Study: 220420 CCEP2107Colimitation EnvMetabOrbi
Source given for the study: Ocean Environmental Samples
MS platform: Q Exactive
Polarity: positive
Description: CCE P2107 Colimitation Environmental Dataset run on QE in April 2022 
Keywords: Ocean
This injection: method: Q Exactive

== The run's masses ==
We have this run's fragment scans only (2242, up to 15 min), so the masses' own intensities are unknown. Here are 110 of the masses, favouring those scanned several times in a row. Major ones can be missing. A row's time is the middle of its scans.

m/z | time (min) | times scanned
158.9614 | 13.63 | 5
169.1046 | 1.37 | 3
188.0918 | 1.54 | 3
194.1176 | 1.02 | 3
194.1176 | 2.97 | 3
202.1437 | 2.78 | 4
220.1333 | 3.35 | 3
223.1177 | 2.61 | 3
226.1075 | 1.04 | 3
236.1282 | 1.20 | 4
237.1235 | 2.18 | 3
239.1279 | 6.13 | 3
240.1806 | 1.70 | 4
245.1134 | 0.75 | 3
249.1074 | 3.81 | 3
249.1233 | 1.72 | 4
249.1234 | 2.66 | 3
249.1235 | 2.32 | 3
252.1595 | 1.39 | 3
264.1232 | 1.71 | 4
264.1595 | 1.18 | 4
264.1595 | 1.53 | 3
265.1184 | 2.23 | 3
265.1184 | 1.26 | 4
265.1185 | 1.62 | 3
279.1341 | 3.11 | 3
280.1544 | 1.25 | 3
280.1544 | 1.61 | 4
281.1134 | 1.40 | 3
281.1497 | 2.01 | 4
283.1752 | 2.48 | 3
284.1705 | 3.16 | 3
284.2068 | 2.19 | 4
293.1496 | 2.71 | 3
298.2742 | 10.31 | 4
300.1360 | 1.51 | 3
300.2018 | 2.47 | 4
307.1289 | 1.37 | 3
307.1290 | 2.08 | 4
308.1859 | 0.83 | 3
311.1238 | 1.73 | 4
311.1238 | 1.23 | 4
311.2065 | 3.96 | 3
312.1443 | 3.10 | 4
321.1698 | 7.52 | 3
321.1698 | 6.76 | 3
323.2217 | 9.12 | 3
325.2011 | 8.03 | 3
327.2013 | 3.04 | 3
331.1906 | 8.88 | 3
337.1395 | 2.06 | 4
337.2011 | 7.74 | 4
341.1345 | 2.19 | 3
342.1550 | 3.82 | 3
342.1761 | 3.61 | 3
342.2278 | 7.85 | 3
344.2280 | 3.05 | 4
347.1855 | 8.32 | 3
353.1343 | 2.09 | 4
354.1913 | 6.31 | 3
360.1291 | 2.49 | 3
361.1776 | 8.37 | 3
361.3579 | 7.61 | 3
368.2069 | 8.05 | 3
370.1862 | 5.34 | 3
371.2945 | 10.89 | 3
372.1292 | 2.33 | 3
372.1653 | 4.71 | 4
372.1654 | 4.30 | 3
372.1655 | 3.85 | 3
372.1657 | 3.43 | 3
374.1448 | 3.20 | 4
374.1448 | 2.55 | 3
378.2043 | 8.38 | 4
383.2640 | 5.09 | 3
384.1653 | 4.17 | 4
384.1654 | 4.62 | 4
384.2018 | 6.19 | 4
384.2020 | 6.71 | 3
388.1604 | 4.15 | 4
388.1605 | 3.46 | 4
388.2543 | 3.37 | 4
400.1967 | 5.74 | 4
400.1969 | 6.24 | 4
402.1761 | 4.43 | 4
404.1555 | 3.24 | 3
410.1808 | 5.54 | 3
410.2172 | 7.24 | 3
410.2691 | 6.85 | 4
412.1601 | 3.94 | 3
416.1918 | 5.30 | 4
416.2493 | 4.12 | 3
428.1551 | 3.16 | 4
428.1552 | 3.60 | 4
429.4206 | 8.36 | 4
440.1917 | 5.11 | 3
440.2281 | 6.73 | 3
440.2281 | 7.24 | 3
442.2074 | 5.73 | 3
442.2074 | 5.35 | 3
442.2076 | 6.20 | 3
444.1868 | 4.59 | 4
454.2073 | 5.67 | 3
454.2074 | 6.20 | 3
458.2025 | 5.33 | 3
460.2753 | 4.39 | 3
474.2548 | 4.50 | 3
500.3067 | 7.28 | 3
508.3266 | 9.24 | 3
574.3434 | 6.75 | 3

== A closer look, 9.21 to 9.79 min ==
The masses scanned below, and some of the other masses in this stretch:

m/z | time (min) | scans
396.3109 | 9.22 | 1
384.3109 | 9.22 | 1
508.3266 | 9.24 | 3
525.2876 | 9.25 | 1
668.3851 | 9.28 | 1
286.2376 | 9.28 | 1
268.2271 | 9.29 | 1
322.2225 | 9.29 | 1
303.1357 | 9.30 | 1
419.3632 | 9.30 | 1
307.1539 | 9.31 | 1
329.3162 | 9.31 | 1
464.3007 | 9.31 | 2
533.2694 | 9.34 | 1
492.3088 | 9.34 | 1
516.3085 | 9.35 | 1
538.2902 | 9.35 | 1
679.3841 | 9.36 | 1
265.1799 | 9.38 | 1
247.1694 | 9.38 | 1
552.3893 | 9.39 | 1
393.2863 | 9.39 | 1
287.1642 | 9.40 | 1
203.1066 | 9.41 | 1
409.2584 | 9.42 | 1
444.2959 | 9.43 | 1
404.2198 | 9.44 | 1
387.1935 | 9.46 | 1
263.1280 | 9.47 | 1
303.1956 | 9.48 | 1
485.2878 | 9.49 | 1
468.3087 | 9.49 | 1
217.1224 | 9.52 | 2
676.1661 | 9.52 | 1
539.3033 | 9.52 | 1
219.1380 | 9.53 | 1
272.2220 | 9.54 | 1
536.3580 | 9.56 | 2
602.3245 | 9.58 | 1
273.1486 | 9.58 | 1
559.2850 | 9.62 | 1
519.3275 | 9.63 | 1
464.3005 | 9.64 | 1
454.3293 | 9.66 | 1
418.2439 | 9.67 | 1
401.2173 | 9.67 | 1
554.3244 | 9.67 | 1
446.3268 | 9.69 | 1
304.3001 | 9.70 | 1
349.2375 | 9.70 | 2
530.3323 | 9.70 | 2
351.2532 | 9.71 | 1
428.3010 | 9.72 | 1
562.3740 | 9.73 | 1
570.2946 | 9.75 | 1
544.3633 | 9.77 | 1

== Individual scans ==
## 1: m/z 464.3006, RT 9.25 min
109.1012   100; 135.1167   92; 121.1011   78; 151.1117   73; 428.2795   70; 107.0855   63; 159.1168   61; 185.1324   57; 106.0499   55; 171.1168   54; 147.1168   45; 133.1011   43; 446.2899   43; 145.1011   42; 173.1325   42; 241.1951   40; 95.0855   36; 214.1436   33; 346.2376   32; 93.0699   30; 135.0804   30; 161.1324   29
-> The ion is C26H42NO6+.
Peak formulas, by exact mass: m/z 93.0699 C7H9+; m/z 95.0855 C7H11+; m/z 106.0499 C3H8NO3+; m/z 107.0855 C8H11+; m/z 109.1012 C8H13+; m/z 121.1011 C9H13+; m/z 133.1011 C10H13+; m/z 135.0804 C9H11O+; m/z 135.1167 C10H15+; m/z 145.1011 C11H13+; m/z 147.1168 C11H15+; m/z 151.1117 C10H15O+; m/z 159.1168 C12H15+; m/z 161.1324 C12H17+; m/z 171.1168 C13H15+; m/z 173.1325 C13H17+; m/z 185.1324 C14H17+; m/z 214.1436 C11H20NO3+; m/z 241.1951 C18H25+; m/z 346.2376 C21H32NO3+; m/z 428.2795 C26H38NO4+; m/z 446.2899 C26H40NO5+

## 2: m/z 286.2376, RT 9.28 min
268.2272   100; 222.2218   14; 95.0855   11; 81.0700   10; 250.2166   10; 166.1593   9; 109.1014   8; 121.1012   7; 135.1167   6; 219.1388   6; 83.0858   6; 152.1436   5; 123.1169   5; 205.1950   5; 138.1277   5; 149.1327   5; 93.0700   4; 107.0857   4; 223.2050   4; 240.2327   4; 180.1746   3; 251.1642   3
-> Tentatively Gly-C14:0, CCCCCCCCCCCCCC(=O)NCC(=O)O or a related isomer (C16H31NO3, [M+H]+).
Peak formulas, by exact mass: m/z 81.0700 C6H9+; m/z 83.0858 C6H11+; m/z 93.0700 C7H9+; m/z 95.0855 C7H11+; m/z 109.1014 C8H13+; m/z 121.1012 C9H13+; m/z 123.1169 C9H15+; m/z 135.1167 C10H15+; m/z 138.1277 C9H16N+; m/z 149.1327 C11H17+; m/z 152.1436 C10H18N+; m/z 166.1593 C11H20N+; m/z 205.1950 C15H25+; m/z 222.2218 C15H28N+; m/z 250.2166 C16H28NO+; m/z 268.2272 C16H30NO2+

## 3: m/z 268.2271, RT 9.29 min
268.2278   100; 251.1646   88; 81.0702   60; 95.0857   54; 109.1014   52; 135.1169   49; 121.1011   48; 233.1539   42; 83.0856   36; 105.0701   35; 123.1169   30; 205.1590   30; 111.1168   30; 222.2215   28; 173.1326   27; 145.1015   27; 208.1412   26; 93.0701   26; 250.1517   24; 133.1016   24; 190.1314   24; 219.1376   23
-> Comes out with scan 2, and together they fit one molecule, C16H31NO3, as [M+H]+ there and [M+H-H2O]+ here. So this ion is probably C16H30NO2+.
Peak formulas, by exact mass: m/z 81.0702 C6H9+; m/z 83.0856 C6H11+; m/z 93.0701 C7H9+; m/z 95.0857 C7H11+; m/z 105.0701 C8H9+; m/z 109.1014 C8H13+; m/z 111.1168 C8H15+; m/z 121.1011 C9H13+; m/z 123.1169 C9H15+; m/z 133.1016 C10H13+; m/z 135.1169 C10H15+; m/z 145.1015 C11H13+; m/z 173.1326 C13H17+; m/z 205.1590 C14H21O+; m/z 222.2215 C15H28N+; m/z 268.2278 C16H30NO2+ precursor

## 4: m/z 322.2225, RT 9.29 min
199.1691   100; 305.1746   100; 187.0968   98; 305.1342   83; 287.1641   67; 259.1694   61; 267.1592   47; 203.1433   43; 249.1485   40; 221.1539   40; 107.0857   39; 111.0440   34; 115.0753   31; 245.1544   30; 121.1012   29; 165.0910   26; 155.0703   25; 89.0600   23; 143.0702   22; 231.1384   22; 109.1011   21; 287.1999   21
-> Likely formula C15H28O6 ([M+NH4]+, ion C15H32NO6+).
Peak formulas, by exact mass: m/z 89.0600 C4H9O2+; m/z 107.0857 C8H11+; m/z 109.1011 C8H13+; m/z 111.0440 C6H7O2+; m/z 115.0753 C6H11O2+; m/z 121.1012 C9H13+; m/z 143.0702 C7H11O3+; m/z 155.0703 C8H11O3+; m/z 165.0910 C10H13O2+; m/z 199.1691 C12H23O2+; m/z 203.1433 C14H19O+; m/z 221.1539 C14H21O2+

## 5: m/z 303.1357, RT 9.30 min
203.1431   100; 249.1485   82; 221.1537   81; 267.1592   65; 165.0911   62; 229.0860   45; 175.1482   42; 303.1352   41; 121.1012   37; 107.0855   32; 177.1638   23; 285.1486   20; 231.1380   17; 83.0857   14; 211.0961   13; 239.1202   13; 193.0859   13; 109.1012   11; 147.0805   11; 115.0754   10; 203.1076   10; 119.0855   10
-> Losses from the precursor: HCl to 267.1592, CH2O2 + H2O to 239.1202. Fragments with one fitting formula: 165.0911 C10H13O2+, 121.1012 C9H13+, 119.0855 C9H11+, 115.0754 C6H11O2+, 109.1012 C8H13+, 107.0855 C8H11+, 83.0857 C6H11+. No formula scored well. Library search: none.

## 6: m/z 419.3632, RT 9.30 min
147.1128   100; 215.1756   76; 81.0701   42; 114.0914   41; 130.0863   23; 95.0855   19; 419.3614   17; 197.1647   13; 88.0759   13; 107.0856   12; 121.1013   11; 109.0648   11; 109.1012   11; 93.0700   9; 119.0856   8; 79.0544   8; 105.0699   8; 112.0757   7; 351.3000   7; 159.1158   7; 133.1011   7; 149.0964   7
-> Likely formula C26H46N2O2 ([M+H]+, ion C26H47N2O2+).
Peak formulas, by exact mass: m/z 79.0544 C6H7+; m/z 81.0701 C6H9+; m/z 88.0759 C4H10NO+; m/z 93.0700 C7H9+; m/z 95.0855 C7H11+; m/z 105.0699 C8H9+; m/z 107.0856 C8H11+; m/z 109.0648 C7H9O+; m/z 109.1012 C8H13+; m/z 112.0757 C6H10NO+; m/z 114.0914 C6H12NO+; m/z 119.0856 C9H11+; m/z 121.1013 C9H13+; m/z 130.0863 C6H12NO2+; m/z 133.1011 C10H13+; m/z 147.1128 C6H15N2O2+; m/z 149.0964 C10H13O+; m/z 197.1647 C11H21N2O+; m/z 215.1756 C11H23N2O2+; m/z 351.3000 C21H39N2O2+; m/z 419.3614 C26H47N2O2+ precursor

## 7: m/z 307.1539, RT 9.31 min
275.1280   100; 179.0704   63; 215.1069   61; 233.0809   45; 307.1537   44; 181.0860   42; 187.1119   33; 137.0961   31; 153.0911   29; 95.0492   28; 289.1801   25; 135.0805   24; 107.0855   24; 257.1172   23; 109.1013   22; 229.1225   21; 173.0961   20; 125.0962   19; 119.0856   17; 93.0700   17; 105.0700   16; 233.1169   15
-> Likely formula C17H22O5 ([M+H]+, ion C17H23O5+).
Peak formulas, by exact mass: m/z 93.0700 C7H9+; m/z 95.0492 C6H7O+; m/z 105.0700 C8H9+; m/z 107.0855 C8H11+; m/z 109.1013 C8H13+; m/z 119.0856 C9H11+; m/z 125.0962 C8H13O+; m/z 135.0805 C9H11O+; m/z 137.0961 C9H13O+; m/z 153.0911 C9H13O2+; m/z 173.0961 C12H13O+; m/z 179.0704 C10H11O3+; m/z 181.0860 C10H13O3+; m/z 187.1119 C13H15O+; m/z 215.1069 C14H15O2+; m/z 229.1225 C15H17O2+; m/z 233.0809 C13H13O4+; m/z 233.1169 C14H17O3+; m/z 257.1172 C16H17O3+; m/z 275.1280 C16H19O4+; m/z 307.1537 C17H23O5+ precursor

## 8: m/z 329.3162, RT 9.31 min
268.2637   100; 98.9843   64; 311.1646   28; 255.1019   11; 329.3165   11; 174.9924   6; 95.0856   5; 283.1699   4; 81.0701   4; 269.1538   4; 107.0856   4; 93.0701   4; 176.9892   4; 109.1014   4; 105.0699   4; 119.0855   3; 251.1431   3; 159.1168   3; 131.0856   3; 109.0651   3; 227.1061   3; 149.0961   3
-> Tentatively N,N-dimethyl-3-(tetradecanoylamino)propan-1-amine oxide, CCCCCCCCCCCCCC(=O)NCCC[N+](C)(C)[O-] or a related isomer (C19H40N2O2, [M+H]+).

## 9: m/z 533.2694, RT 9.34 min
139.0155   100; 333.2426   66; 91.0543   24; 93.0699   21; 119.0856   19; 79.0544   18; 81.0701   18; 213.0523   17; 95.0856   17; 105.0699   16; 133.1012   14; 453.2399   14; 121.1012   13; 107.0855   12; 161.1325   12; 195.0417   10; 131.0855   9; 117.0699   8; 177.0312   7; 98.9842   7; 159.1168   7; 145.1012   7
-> Fragments with one fitting formula: 161.1325 C12H17+, 159.1168 C12H15+, 145.1012 C11H13+, 133.1012 C10H13+, 131.0855 C10H11+, 121.1012 C9H13+, 119.0856 C9H11+, 117.0699 C9H9+, 107.0855 C8H11+, 105.0699 C8H9+, 95.0856 C7H11+, 93.0699 C7H9+, 91.0543 C7H7+, 81.0701 C6H9+, 79.0544 C6H7+. Commonly read as 91.0543 (benzyl or tropylium), though other structures fit. No formula scored well. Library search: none.

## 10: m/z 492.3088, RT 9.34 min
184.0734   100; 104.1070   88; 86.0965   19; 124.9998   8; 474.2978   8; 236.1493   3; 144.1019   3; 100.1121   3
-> Lipid: LPC 16:2 (C24H46NO7P, [M+H]+).
Peak formulas, by exact mass: m/z 86.0965 C5H12N+; m/z 104.1070 C5H14NO+; m/z 124.9998 C2H6O4P+; m/z 184.0734 C5H15NO4P+; m/z 474.2978 C24H45NO6P+

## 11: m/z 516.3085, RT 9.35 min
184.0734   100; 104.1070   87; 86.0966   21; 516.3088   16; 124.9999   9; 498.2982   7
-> Fragments are those of a lysophosphatidylcholine. Mass fits LPC 18:4, C26H46NO7P, as [M+H]+.
Peak formulas, by exact mass: m/z 86.0966 C5H12N+; m/z 104.1070 C5H14NO+; m/z 124.9999 C2H6O4P+; m/z 184.0734 C5H15NO4P+; m/z 498.2982 C26H45NO6P+; m/z 516.3088 C26H47NO7P+ precursor

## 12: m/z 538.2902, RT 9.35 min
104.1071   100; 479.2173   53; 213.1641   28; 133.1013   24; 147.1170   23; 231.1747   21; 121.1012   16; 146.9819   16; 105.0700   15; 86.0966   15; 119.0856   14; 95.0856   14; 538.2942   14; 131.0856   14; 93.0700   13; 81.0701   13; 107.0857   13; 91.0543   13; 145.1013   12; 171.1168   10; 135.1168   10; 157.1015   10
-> Elutes with scan 11, and the two masses fit one molecule, C26H46NO7P, as [M+H]+ there and [M+Na]+ here. So this ion is probably C26H46NNaO7P+.
Peak formulas, by exact mass: m/z 81.0701 C6H9+; m/z 86.0966 C5H12N+; m/z 91.0543 C7H7+; m/z 93.0700 C7H9+; m/z 95.0856 C7H11+; m/z 104.1071 C5H14NO+; m/z 105.0700 C8H9+; m/z 107.0857 C8H11+; m/z 119.0856 C9H11+; m/z 121.1012 C9H13+; m/z 131.0856 C10H11+; m/z 133.1013 C10H13+; m/z 135.1168 C10H15+; m/z 145.1013 C11H13+; m/z 146.9819 C2H5NaO4P+; m/z 147.1170 C11H15+; m/z 157.1015 C12H13+; m/z 171.1168 C13H15+; m/z 213.1641 C16H21+; m/z 231.1747 C16H23O+; m/z 479.2173 C23H37NaO7P+; m/z 538.2942 C26H46NNaO7P+ precursor

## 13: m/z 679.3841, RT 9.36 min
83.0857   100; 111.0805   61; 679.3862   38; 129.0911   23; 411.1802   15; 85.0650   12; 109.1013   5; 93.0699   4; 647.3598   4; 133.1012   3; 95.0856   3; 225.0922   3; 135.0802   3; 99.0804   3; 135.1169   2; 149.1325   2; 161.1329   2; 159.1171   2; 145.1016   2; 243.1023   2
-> Ion formula probably C40H55O9+.
Peak formulas, by exact mass: m/z 83.0857 C6H11+; m/z 85.0650 C5H9O+; m/z 93.0699 C7H9+; m/z 109.1013 C8H13+; m/z 111.0805 C7H11O+; m/z 129.0911 C7H13O2+; m/z 411.1802 C24H27O6+; m/z 679.3862 C40H55O9+ precursor

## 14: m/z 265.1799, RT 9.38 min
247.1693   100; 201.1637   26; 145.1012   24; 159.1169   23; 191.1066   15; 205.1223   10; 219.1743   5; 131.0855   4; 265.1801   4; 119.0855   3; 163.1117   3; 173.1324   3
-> The ion is C16H25O3+.
Peak formulas, by exact mass: m/z 131.0855 C10H11+; m/z 145.1012 C11H13+; m/z 159.1169 C12H15+; m/z 191.1066 C12H15O2+; m/z 201.1637 C15H21+; m/z 205.1223 C13H17O2+; m/z 219.1743 C15H23O+; m/z 247.1693 C16H23O2+; m/z 265.1801 C16H25O3+ precursor

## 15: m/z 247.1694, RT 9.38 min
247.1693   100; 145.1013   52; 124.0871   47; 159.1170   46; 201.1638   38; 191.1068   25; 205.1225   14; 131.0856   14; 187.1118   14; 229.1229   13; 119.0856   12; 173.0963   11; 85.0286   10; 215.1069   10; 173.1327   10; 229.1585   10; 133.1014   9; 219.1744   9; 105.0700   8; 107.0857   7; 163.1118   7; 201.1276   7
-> The ion is C16H23O2+.
Peak formulas, by exact mass: m/z 85.0286 C4H5O2+; m/z 105.0700 C8H9+; m/z 107.0857 C8H11+; m/z 119.0856 C9H11+; m/z 131.0856 C10H11+; m/z 133.1014 C10H13+; m/z 145.1013 C11H13+; m/z 159.1170 C12H15+; m/z 163.1118 C11H15O+; m/z 173.0963 C12H13O+; m/z 173.1327 C13H17+; m/z 187.1118 C13H15O+; m/z 191.1068 C12H15O2+; m/z 201.1276 C14H17O+; m/z 201.1638 C15H21+; m/z 205.1225 C13H17O2+; m/z 219.1744 C15H23O+; m/z 229.1585 C16H21O+; m/z 247.1693 C16H23O2+ precursor

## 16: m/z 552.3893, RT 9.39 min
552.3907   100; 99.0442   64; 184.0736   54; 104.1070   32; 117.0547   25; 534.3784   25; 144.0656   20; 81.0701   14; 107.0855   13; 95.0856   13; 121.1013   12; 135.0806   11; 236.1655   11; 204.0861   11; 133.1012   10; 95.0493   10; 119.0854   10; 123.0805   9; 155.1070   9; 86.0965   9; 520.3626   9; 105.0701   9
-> Losses from the precursor: H2O to 534.3784, CH4O to 520.3626. Fragments with one fitting formula: 155.1070 C9H15O2+, 144.0656 C6H10NO3+, 135.0806 C9H11O+, 133.1012 C10H13+, 123.0805 C8H11O+, 121.1013 C9H13+, 119.0854 C9H11+, 117.0547 C5H9O3+, 107.0855 C8H11+, 105.0701 C8H9+, 104.1070 C5H14NO+, 99.0442 C5H7O2+, 95.0856 C7H11+, 95.0493 C6H7O+, 86.0965 C5H12N+, 81.0701 C6H9+. Commonly read as 104.1070 (choline), though other structures fit. No formula scored well. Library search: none.

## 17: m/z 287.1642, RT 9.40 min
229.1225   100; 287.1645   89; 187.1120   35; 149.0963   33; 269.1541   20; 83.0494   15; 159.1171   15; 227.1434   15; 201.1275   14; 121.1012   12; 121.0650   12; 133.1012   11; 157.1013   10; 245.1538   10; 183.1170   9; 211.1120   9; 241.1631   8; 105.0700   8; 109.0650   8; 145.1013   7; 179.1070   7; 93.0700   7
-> The ion is C18H23O3+.
Peak formulas, by exact mass: m/z 83.0494 C5H7O+; m/z 93.0700 C7H9+; m/z 105.0700 C8H9+; m/z 109.0650 C7H9O+; m/z 121.0650 C8H9O+; m/z 121.1012 C9H13+; m/z 133.1012 C10H13+; m/z 145.1013 C11H13+; m/z 149.0963 C10H13O+; m/z 157.1013 C12H13+; m/z 159.1171 C12H15+; m/z 179.1070 C11H15O2+; m/z 183.1170 C14H15+; m/z 187.1120 C13H15O+; m/z 201.1275 C14H17O+; m/z 211.1120 C15H15O+; m/z 227.1434 C16H19O+; m/z 229.1225 C15H17O2+; m/z 245.1538 C16H21O2+; m/z 269.1541 C18H21O2+; m/z 287.1645 C18H23O3+ precursor

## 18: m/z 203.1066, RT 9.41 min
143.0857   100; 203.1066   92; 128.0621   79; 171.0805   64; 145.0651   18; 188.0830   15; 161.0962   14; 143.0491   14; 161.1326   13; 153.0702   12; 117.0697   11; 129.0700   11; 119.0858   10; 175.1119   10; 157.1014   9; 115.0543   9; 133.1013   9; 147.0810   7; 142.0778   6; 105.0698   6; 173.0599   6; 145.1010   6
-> The ion is C13H15O2+.
Peak formulas, by exact mass: m/z 105.0698 C8H9+; m/z 115.0543 C9H7+; m/z 117.0697 C9H9+; m/z 119.0858 C9H11+; m/z 128.0621 C10H8+•; m/z 129.0700 C10H9+; m/z 133.1013 C10H13+; m/z 143.0491 C10H7O+; m/z 143.0857 C11H11+; m/z 145.0651 C10H9O+; m/z 145.1010 C11H13+; m/z 147.0810 C10H11O+; m/z 153.0702 C12H9+; m/z 157.1014 C12H13+; m/z 161.0962 C11H13O+; m/z 171.0805 C12H11O+; m/z 173.0599 C11H9O2+; m/z 175.1119 C12H15O+; m/z 188.0830 C12H12O2+•; m/z 203.1066 C13H15O2+ precursor

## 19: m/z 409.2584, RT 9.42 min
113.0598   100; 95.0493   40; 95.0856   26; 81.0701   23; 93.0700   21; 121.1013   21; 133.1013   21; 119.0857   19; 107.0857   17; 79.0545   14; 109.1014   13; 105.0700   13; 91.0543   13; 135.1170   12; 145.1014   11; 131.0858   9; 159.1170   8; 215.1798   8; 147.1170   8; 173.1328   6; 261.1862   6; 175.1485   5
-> The ion is C23H37O6+.
Peak formulas, by exact mass: m/z 79.0545 C6H7+; m/z 81.0701 C6H9+; m/z 91.0543 C7H7+; m/z 93.0700 C7H9+; m/z 95.0493 C6H7O+; m/z 95.0856 C7H11+; m/z 105.0700 C8H9+; m/z 107.0857 C8H11+; m/z 109.1014 C8H13+; m/z 113.0598 C6H9O2+; m/z 119.0857 C9H11+; m/z 121.1013 C9H13+; m/z 131.0858 C10H11+; m/z 133.1013 C10H13+; m/z 135.1170 C10H15+; m/z 145.1014 C11H13+; m/z 147.1170 C11H15+; m/z 159.1170 C12H15+; m/z 173.1328 C13H17+; m/z 175.1485 C13H19+; m/z 215.1798 C16H23+

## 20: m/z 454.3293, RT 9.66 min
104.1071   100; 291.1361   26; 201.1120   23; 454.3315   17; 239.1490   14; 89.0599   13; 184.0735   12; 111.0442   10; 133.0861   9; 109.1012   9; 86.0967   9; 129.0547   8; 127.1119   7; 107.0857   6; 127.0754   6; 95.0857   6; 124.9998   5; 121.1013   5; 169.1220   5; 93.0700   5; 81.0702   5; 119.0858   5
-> Likely formula C22H48NO6P ([M+H]+, ion C22H49NO6P+). Likely class: Glycerophospholipids.
Peak formulas, by exact mass: m/z 81.0702 C6H9+; m/z 86.0967 C5H12N+; m/z 93.0700 C7H9+; m/z 95.0857 C7H11+; m/z 104.1071 C5H14NO+; m/z 107.0857 C8H11+; m/z 109.1012 C8H13+; m/z 111.0442 C6H7O2+; m/z 119.0858 C9H11+; m/z 121.1013 C9H13+; m/z 124.9998 C2H6O4P+; m/z 127.0754 C7H11O2+; m/z 127.1119 C8H15O+; m/z 129.0547 C6H9O3+; m/z 169.1220 C10H17O2+; m/z 184.0735 C5H15NO4P+; m/z 454.3315 C22H49NO6P+ precursor

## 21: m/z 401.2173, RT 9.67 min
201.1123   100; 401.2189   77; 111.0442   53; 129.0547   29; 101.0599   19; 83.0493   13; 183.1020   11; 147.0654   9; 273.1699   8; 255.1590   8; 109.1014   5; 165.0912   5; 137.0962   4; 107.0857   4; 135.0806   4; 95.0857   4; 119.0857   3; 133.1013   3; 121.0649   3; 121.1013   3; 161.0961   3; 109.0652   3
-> The ion is C20H33O8+.
Peak formulas, by exact mass: m/z 83.0493 C5H7O+; m/z 101.0599 C5H9O2+; m/z 109.1014 C8H13+; m/z 111.0442 C6H7O2+; m/z 129.0547 C6H9O3+; m/z 137.0962 C9H13O+; m/z 147.0654 C6H11O4+; m/z 165.0912 C10H13O2+; m/z 183.1020 C10H15O3+; m/z 201.1123 C10H17O4+; m/z 255.1590 C14H23O4+; m/z 273.1699 C14H25O5+; m/z 401.2189 C20H33O8+ precursor

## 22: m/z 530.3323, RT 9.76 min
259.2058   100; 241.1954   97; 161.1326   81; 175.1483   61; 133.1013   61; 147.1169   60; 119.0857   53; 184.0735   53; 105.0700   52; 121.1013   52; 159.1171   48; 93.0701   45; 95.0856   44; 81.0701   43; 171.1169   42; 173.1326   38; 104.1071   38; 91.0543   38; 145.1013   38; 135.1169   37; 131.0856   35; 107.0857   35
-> Tentative formulas, best first: C27H48NO9+ 0.81. If C27H48NO9+: fragments: 259.2058 C18H27O+, 241.1954 C18H25+, 175.1483 C13H19+, 173.1326 C13H17+, 171.1169 C13H15+, 161.1326 C12H17+, 159.1171 C12H15+, 147.1169 C11H15+, 145.1013 C11H13+, 135.1169 C10H15+, 133.1013 C10H13+, 131.0856 C10H11+, 121.1013 C9H13+, 119.0857 C9H11+, 107.0857 C8H11+, 105.0700 C8H9+, 95.0856 C7H11+, 93.0701 C7H9+, 91.0543 C7H7+, 81.0701 C6H9+. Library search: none.

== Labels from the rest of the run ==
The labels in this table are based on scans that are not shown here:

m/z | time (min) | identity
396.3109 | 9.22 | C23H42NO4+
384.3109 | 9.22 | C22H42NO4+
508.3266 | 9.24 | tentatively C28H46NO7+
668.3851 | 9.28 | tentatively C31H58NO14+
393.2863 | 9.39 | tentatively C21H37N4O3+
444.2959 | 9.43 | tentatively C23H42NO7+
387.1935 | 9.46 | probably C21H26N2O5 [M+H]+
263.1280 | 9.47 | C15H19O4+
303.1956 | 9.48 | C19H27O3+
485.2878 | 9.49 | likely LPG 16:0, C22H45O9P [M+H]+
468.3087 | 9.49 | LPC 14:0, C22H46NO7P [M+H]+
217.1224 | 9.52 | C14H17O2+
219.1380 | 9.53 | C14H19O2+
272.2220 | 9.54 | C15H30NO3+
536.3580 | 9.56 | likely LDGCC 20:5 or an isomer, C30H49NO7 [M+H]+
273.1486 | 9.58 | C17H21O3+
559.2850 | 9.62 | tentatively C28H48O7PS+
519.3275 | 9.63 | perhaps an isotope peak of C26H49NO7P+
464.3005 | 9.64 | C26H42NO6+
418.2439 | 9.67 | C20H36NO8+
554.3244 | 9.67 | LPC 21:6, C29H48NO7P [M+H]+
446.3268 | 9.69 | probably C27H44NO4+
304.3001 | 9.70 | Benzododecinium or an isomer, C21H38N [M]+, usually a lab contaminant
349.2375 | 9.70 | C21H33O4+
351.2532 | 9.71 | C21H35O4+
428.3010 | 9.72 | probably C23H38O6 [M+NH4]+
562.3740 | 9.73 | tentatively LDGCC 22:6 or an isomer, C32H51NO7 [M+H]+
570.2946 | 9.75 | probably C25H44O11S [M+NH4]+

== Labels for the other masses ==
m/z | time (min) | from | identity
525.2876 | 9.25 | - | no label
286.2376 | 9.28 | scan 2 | tentatively Gly-C14:0 or an isomer, C16H31NO3 [M+H]+
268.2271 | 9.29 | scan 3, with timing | probably [M+H-H2O]+ of the molecule that gives 286.2376 (tentatively Gly-C14:0 or an isomer)
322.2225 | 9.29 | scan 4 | probably C15H28O6 [M+NH4]+
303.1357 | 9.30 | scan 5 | no label
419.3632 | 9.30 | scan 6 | probably C26H46N2O2 [M+H]+
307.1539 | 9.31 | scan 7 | probably C17H22O5 [M+H]+
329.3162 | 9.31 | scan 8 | tentatively N,N-dimethyl-3-(tetradecanoylamino)propan-1-amine oxide or an isomer, C19H40N2O2 [M+H]+, usually a lab contaminant
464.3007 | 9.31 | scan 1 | C26H42NO6+
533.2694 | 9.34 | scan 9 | no label
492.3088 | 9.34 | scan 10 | LPC 16:2, C24H46NO7P [M+H]+
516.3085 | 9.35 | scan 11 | LPC 18:4, C26H46NO7P [M+H]+
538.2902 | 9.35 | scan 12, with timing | probably [M+Na]+ of the molecule that gives 516.3085 (LPC 18:4)
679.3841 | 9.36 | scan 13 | tentatively C40H55O9+
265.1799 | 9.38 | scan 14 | C16H25O3+
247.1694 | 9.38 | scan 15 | C16H23O2+
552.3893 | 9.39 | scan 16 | no label
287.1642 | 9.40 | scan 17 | C18H23O3+
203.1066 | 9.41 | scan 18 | C13H15O2+
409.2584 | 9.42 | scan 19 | C23H37O6+
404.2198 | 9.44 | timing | probably [M+NH4]+ of the molecule that gives 387.1935 (C21H26N2O5)
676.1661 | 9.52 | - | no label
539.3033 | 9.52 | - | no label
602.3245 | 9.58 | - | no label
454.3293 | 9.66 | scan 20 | probably C22H48NO6P [M+H]+
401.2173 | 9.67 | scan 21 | C20H33O8+
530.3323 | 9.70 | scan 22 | no label
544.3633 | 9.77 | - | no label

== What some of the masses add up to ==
- At 9.28 min, 2 masses probably come from one molecule, tentatively Gly-C14:0 or an isomer (C16H31NO3): 286.2376 [M+H]+ and 268.2271 [M+H-H2O]+.
- At 9.35 min, 2 masses probably come from one molecule, LPC 18:4 (C26H46NO7P): 516.3085 [M+H]+ and 538.2902 [M+Na]+.
- At 9.46 min, 2 masses probably come from one molecule, C21H26N2O5: 387.1935 [M+H]+ and 404.2198 [M+NH4]+.